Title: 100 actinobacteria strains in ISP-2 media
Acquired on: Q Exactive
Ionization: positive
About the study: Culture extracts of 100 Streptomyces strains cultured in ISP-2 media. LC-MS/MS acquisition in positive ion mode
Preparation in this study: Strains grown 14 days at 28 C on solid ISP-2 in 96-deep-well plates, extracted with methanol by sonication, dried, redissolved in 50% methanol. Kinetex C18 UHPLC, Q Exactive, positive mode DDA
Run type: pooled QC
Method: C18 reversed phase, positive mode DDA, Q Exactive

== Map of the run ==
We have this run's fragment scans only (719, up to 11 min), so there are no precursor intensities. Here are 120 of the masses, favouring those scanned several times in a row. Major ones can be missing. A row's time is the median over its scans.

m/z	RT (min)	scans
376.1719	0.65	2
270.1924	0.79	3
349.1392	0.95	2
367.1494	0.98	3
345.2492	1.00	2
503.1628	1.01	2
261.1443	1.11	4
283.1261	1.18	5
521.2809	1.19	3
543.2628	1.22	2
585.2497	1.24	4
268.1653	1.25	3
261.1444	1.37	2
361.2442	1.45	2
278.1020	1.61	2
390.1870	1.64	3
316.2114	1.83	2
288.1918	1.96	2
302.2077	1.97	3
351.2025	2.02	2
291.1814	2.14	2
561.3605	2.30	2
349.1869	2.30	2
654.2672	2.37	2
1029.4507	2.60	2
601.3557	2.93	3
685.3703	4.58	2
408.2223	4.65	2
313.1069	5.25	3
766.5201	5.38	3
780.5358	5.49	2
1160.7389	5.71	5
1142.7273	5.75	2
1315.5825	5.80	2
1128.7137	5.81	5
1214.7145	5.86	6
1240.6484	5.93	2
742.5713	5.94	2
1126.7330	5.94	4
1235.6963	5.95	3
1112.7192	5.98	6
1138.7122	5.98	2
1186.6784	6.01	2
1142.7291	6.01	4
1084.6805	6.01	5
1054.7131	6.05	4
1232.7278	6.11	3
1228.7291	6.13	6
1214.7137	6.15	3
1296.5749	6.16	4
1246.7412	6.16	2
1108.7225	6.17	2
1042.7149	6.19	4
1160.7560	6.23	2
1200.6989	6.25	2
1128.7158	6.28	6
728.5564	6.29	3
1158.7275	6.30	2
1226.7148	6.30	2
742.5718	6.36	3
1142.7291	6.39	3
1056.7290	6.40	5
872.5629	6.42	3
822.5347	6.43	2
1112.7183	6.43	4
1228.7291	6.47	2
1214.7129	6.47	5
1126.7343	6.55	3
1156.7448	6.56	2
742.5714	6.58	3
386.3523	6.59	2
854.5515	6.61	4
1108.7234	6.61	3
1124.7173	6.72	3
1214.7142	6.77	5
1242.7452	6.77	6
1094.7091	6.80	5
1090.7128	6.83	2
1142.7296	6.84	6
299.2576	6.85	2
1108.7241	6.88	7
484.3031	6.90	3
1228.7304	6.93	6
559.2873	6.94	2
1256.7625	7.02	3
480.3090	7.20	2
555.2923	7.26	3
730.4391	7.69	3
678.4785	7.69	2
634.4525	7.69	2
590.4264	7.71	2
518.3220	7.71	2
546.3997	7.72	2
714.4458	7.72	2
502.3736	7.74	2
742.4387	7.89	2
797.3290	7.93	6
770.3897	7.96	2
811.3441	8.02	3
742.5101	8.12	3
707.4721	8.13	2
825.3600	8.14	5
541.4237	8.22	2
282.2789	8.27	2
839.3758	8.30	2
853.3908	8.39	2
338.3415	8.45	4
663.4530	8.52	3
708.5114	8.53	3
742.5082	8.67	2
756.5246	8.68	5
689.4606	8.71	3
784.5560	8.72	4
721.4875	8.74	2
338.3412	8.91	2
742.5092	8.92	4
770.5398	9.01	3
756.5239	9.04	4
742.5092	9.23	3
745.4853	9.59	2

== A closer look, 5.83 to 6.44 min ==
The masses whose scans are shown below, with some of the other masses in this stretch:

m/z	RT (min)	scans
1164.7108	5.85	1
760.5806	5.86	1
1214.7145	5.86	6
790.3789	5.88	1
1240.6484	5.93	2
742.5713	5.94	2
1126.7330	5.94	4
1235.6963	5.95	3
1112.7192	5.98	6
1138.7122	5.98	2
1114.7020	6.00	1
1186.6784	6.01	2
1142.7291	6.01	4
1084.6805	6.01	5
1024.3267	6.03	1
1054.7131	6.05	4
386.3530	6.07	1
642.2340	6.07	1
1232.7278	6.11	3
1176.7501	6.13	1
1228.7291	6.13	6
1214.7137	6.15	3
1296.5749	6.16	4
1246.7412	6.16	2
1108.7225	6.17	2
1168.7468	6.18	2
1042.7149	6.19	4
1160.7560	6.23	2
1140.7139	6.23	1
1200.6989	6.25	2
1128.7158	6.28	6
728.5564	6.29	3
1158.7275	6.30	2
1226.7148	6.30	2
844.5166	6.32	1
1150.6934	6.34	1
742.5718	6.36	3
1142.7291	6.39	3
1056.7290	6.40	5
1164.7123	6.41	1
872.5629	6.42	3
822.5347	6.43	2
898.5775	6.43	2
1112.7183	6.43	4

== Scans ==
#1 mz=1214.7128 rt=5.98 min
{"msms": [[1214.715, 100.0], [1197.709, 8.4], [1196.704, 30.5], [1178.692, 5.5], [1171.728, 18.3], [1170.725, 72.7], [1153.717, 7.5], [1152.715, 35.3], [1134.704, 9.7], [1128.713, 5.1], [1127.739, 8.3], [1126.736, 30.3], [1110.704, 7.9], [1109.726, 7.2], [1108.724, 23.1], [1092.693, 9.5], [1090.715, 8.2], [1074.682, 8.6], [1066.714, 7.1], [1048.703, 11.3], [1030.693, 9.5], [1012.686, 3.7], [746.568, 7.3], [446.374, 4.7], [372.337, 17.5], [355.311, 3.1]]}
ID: Tentatively Malonylniphimycin, CNC(=N)NCCCC=CCCCC(C)CC(C)C1OC(=O)C(C)C(O)C=CC(C)C(O)CC(O)C(C)C(O)CCC(C)C(O)CC2(O)OC(CC(OC(=O)CC(=O)O)CC(O)CC(O)CC(O)C=CC=CC1C)CC(OC(=O)CC(=O)O)C2O or a related isomer (C61H103N3O21, [M+H]+). Class: Carboxylic acids and derivatives.
Peak assignments:
  355.311 C24H39N2+
  372.337 C24H42N3+
  446.374 C27H48N3O2+
  746.568 C43H76N3O7+
  1030.693 C57H96N3O13+
  1048.703 C57H98N3O14+
  1066.714 C57H100N3O15+
  1090.715 C59H100N3O15+
  1092.693 C58H98N3O16+
  1108.724 C59H102N3O16+
  1110.704 C58H100N3O17+
  1126.736 C59H104N3O17+ (C2O4 lost)
  1128.713 C58H102N3O18+ (C3H2O3 lost)
  1134.704 C60H100N3O17+ (CH4O4 lost)
  1152.715 C60H102N3O18+ (CH2O3 lost)
  1170.725 C60H104N3O19+ (CO2 lost)
  1178.692 C61H100N3O19+ (2 H2O lost)
  1196.704 C61H102N3O20+ (H2O lost)
  1214.715 C61H104N3O21+ precursor
Possible structures for C61H103N3O21 [M+H]+ (probability):
  Malonylniphimycin, CNC(=N)NCCCC=CCCCC(C)CC(C)C1OC(=O)C(C)C(O)C=CC(C)C(O)CC(O)C(C)C(O)CCC(C)C(O)CC2(O)OC(CC(OC(=O)CC(=O)O)CC(O)CC(O)CC(O)C=CC=CC1C)CC(OC(=O)CC(=O)O)C2O, p=0.18
  something else, p=0.82

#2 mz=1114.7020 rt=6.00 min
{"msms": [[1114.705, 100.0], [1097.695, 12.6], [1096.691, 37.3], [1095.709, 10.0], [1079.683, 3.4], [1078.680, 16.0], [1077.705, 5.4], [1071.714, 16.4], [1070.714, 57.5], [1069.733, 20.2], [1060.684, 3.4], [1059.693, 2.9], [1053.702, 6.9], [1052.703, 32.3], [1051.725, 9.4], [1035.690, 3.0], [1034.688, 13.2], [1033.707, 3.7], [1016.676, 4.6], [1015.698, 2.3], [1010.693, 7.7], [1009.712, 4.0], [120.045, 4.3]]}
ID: Precursor loses H2O to 1096.691, 2 H2O to 1078.680, CO2 to 1070.714.

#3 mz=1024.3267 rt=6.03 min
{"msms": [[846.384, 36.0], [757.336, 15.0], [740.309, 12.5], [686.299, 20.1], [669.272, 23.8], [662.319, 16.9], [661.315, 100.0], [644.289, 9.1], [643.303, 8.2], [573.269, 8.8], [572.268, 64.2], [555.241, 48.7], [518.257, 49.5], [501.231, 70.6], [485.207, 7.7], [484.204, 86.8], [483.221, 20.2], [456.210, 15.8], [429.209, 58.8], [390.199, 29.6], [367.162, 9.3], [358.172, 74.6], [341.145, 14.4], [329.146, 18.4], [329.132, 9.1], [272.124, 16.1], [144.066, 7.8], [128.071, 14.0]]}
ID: By mass alone: 144.066 C6H10NO3+, 128.071 C6H10NO2+.

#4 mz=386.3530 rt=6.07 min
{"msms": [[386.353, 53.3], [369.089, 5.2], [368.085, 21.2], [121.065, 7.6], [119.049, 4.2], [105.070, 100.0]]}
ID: By mass alone: 121.065 C8H9O+, 105.070 C8H9+.

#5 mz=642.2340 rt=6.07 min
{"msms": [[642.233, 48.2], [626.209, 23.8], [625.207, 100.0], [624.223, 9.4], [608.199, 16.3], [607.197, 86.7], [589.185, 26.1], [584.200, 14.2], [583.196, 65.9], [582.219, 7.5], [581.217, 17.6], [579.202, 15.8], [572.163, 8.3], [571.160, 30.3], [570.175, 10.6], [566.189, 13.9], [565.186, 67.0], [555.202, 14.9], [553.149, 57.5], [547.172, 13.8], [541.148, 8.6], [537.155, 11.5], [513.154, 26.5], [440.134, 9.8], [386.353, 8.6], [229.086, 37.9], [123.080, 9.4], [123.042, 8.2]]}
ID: Precursor loses NH3 to 625.207, H2O + NH3 to 607.197. By mass alone: 123.080 C8H11O+. Ranked ion formulas (unconfirmed): C36H36NO10+ 0.50; C24H40N3O17+ 0.44.

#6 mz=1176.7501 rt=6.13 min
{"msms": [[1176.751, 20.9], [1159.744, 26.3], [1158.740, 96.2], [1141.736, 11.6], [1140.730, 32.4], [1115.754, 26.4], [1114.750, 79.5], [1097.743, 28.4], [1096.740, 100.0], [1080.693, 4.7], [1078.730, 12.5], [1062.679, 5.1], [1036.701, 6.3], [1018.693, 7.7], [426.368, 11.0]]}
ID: Precursor loses H2O to 1158.740, 2 H2O to 1140.730.

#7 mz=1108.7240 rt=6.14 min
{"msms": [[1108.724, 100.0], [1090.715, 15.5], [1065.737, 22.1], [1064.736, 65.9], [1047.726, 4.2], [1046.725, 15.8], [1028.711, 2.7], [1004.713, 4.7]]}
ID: Precursor loses H2O to 1090.715, CO2 to 1064.736.

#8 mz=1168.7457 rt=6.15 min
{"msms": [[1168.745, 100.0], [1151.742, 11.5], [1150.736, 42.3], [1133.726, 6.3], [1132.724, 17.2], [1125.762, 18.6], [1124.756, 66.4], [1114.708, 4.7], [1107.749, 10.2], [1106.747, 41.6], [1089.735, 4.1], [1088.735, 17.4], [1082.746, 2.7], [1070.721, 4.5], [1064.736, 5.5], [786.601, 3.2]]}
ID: Ion formula probably C61H106N3O18+.
Peak assignments:
  786.601 C46H80N3O7+
  1064.736 C58H102N3O14+
  1082.746 C58H104N3O15+ (C3H2O3 lost)
  1088.735 C60H102N3O14+ (CH4O4 lost)
  1106.747 C60H104N3O15+ (CH2O3 lost)
  1124.756 C60H106N3O16+ (CO2 lost)
  1132.724 C61H102N3O16+ (2 H2O lost)
  1150.736 C61H104N3O17+ (H2O lost)
  1168.745 C61H106N3O18+ precursor

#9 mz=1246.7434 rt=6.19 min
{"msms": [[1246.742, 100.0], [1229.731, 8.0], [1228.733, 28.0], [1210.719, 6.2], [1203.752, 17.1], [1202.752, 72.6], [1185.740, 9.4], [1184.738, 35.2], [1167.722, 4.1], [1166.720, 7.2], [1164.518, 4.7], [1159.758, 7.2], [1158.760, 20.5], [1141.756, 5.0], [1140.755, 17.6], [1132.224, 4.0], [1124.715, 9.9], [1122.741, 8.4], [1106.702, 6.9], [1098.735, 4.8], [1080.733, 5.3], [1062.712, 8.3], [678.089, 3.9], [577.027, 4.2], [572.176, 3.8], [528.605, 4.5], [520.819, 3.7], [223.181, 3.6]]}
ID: Ion formula probably C62H108N3O22+. This ion alone may not settle the call.
Peak assignments:
  223.181 C13H23N2O+
  1122.741 C60H104N3O16+
  1124.715 C56H104N2O20+•
  1140.755 C60H106N3O17+
  1158.760 C60H108N3O18+ (C2O4 lost)
  1202.752 C61H108N3O20+ (CO2 lost)
  1210.719 C62H104N3O20+ (2 H2O lost)
  1228.733 C62H106N3O21+ (H2O lost)
  1246.742 C62H108N3O22+ precursor

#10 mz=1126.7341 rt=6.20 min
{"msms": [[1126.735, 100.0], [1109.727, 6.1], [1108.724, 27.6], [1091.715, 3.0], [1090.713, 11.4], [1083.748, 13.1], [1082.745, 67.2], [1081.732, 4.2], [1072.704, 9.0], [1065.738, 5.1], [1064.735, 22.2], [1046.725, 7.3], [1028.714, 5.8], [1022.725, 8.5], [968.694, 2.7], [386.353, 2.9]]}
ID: Precursor loses H2O to 1108.724, 2 H2O to 1090.713, CO2 to 1082.745, 3 H2O to 1072.704.

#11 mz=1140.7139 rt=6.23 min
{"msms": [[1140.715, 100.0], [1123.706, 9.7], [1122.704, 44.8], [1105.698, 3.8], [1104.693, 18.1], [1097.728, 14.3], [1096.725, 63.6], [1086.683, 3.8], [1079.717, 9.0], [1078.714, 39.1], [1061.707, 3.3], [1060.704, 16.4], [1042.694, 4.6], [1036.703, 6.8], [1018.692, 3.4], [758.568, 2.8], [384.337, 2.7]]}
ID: Precursor loses H2O to 1122.704, 2 H2O to 1104.693, CO2 to 1096.725.

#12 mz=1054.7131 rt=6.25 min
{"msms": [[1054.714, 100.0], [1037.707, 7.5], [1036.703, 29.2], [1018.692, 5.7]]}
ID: Precursor loses H2O to 1036.703, 2 H2O to 1018.692.

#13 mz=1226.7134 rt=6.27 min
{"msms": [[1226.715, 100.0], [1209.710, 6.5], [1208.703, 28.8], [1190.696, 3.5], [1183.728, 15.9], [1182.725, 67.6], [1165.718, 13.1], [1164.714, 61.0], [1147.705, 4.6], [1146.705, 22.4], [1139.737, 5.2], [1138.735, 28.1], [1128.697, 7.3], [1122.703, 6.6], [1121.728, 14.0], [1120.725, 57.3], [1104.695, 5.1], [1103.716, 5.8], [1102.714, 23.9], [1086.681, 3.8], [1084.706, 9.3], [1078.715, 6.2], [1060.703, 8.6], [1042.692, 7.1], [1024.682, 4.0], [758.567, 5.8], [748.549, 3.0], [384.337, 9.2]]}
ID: Precursor loses H2O to 1208.703, CO2 to 1182.725.

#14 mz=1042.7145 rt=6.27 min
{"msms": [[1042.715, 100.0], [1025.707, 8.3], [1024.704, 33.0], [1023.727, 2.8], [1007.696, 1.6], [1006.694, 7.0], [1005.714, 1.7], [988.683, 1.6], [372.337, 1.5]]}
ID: Precursor loses H2O to 1024.704, 2 H2O to 1006.694.

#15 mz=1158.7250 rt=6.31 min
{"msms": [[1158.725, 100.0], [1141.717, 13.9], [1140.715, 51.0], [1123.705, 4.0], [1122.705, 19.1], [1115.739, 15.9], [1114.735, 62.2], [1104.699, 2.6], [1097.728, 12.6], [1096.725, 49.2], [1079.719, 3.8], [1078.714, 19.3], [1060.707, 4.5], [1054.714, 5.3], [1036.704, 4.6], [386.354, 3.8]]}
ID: Precursor loses H2O to 1140.715, 2 H2O to 1122.705, CO2 to 1114.735.

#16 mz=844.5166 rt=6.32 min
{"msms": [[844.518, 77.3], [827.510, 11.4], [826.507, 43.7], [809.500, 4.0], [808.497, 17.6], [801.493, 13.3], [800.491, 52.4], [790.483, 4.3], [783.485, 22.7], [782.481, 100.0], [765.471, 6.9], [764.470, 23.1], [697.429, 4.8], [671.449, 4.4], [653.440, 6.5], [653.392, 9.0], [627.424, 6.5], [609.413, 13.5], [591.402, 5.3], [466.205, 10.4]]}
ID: Ion formula probably C45H75NNaO12+.
Peak assignments:
  466.205 C21H33NNaO9+
  591.402 C36H56NaO5+
  653.392 C35H57O11+
  697.429 C39H62NaO9+
  826.507 C45H73NNaO11+ (H2O lost)
  844.518 C45H75NNaO12+ precursor

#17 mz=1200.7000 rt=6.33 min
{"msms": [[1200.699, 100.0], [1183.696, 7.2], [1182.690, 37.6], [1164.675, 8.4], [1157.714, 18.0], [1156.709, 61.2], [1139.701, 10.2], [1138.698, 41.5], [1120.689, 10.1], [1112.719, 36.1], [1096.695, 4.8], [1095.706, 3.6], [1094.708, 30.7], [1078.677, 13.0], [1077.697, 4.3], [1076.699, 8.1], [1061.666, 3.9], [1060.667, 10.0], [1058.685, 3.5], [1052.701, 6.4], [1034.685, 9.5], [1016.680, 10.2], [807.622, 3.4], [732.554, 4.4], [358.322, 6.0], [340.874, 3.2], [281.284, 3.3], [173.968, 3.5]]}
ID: Ion formula probably C60H102N3O21+.
Peak assignments:
  281.284 C19H37O+
  358.322 C23H40N3+
  1052.701 C56H98N3O15+
  1076.699 C58H98N3O15+
  1078.677 C57H96N3O16+
  1094.708 C58H100N3O16+
  1112.719 C58H102N3O17+ (C2O4 lost)
  1120.689 C59H98N3O17+ (CH4O4 lost)
  1138.698 C59H100N3O18+ (CH2O3 lost)
  1156.709 C59H102N3O19+ (CO2 lost)
  1164.675 C60H98N3O19+ (2 H2O lost)
  1182.690 C60H100N3O20+ (H2O lost)
  1200.699 C60H102N3O21+ precursor

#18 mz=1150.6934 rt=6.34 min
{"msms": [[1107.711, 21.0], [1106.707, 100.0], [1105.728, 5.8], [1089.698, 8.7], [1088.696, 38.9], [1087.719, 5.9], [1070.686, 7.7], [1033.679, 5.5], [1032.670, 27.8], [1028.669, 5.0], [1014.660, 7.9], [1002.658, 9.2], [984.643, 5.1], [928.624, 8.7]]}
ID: Ion formula probably C58H101N3NaO18+. This ion alone may not settle the call.
Peak assignments:
  1002.658 C53H93N3NaO13+
  1070.686 C57H97N3NaO14+ (CH4O4 lost)
  1088.696 C57H99N3NaO15+ (CH2O3 lost)
  1106.707 C57H101N3NaO16+ (CO2 lost)

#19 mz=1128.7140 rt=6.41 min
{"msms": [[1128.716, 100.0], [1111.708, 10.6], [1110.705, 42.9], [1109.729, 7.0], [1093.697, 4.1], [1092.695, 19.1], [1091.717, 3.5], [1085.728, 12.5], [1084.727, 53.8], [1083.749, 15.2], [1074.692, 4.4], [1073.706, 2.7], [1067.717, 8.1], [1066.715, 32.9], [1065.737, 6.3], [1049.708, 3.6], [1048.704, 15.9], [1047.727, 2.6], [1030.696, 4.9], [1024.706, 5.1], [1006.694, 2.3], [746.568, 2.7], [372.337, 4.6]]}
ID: Ion C58H102N3O18+, likely [M+H]+ of C58H101N3O18; structure open.
Peak assignments:
  372.337 C24H42N3+
  746.568 C43H76N3O7+
  1006.694 C55H96N3O13+
  1024.706 C55H98N3O14+
  1048.704 C57H98N3O14+ (CH4O4 lost)
  1066.715 C57H100N3O15+ (CH2O3 lost)
  1073.706 C56H101N2O17+ (C2HNO lost)
  1074.692 C56H100NO18+ (C2H2N2 lost)
  1084.727 C57H102N3O16+ (CO2 lost)
  1092.695 C58H98N3O16+ (2 H2O lost)
  1110.705 C58H100N3O17+ (H2O lost)
  1128.716 C58H102N3O18+ precursor

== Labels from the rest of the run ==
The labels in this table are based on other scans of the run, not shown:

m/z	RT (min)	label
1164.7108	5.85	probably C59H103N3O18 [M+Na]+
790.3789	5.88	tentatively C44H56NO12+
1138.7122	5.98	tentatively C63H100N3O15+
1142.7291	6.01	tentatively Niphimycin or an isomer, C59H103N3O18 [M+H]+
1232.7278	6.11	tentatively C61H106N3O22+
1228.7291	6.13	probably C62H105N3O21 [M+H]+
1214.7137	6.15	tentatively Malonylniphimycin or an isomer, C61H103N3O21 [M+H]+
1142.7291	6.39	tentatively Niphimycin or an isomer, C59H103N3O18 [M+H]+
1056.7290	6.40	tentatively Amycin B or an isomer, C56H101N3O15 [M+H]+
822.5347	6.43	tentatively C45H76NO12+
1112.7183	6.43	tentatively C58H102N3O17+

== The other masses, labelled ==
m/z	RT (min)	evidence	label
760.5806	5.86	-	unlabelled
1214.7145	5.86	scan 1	tentatively Malonylniphimycin or an isomer, C61H103N3O21 [M+H]+
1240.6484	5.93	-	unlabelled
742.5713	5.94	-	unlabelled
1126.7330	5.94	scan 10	unlabelled
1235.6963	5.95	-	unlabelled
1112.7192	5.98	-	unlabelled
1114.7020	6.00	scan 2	unlabelled
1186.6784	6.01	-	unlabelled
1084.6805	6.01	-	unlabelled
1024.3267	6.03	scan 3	unlabelled
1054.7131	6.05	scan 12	unlabelled
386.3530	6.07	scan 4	unlabelled
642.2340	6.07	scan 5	unlabelled
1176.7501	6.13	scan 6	unlabelled
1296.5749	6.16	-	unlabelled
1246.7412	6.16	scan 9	tentatively C62H108N3O22+
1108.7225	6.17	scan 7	unlabelled
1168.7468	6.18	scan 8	tentatively C61H106N3O18+
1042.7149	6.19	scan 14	unlabelled
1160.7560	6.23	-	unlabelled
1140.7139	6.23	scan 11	unlabelled
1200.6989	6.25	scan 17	tentatively C60H102N3O21+
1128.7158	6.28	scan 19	probably C58H101N3O18 [M+H]+
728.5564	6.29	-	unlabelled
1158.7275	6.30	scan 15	unlabelled
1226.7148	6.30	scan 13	unlabelled
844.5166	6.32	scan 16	tentatively C45H75NNaO12+
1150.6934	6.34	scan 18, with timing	probably [M+Na]+ of the molecule that gives 1128.7158 (C58H101N3O18)
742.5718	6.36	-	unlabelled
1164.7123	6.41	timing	probably [M+Na]+ of the molecule that gives 1142.7291 (tentatively Niphimycin or an isomer)
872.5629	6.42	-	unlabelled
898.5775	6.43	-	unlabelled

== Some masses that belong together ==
- At 6.28 min, 2 masses probably come from one molecule, C58H101N3O18: 1128.7158 [M+H]+ and 1150.6934 [M+Na]+.
- At 6.39 min, 2 masses probably come from one molecule, tentatively Niphimycin or an isomer (C59H103N3O18): 1142.7291 [M+H]+ and 1164.7123 [M+Na]+.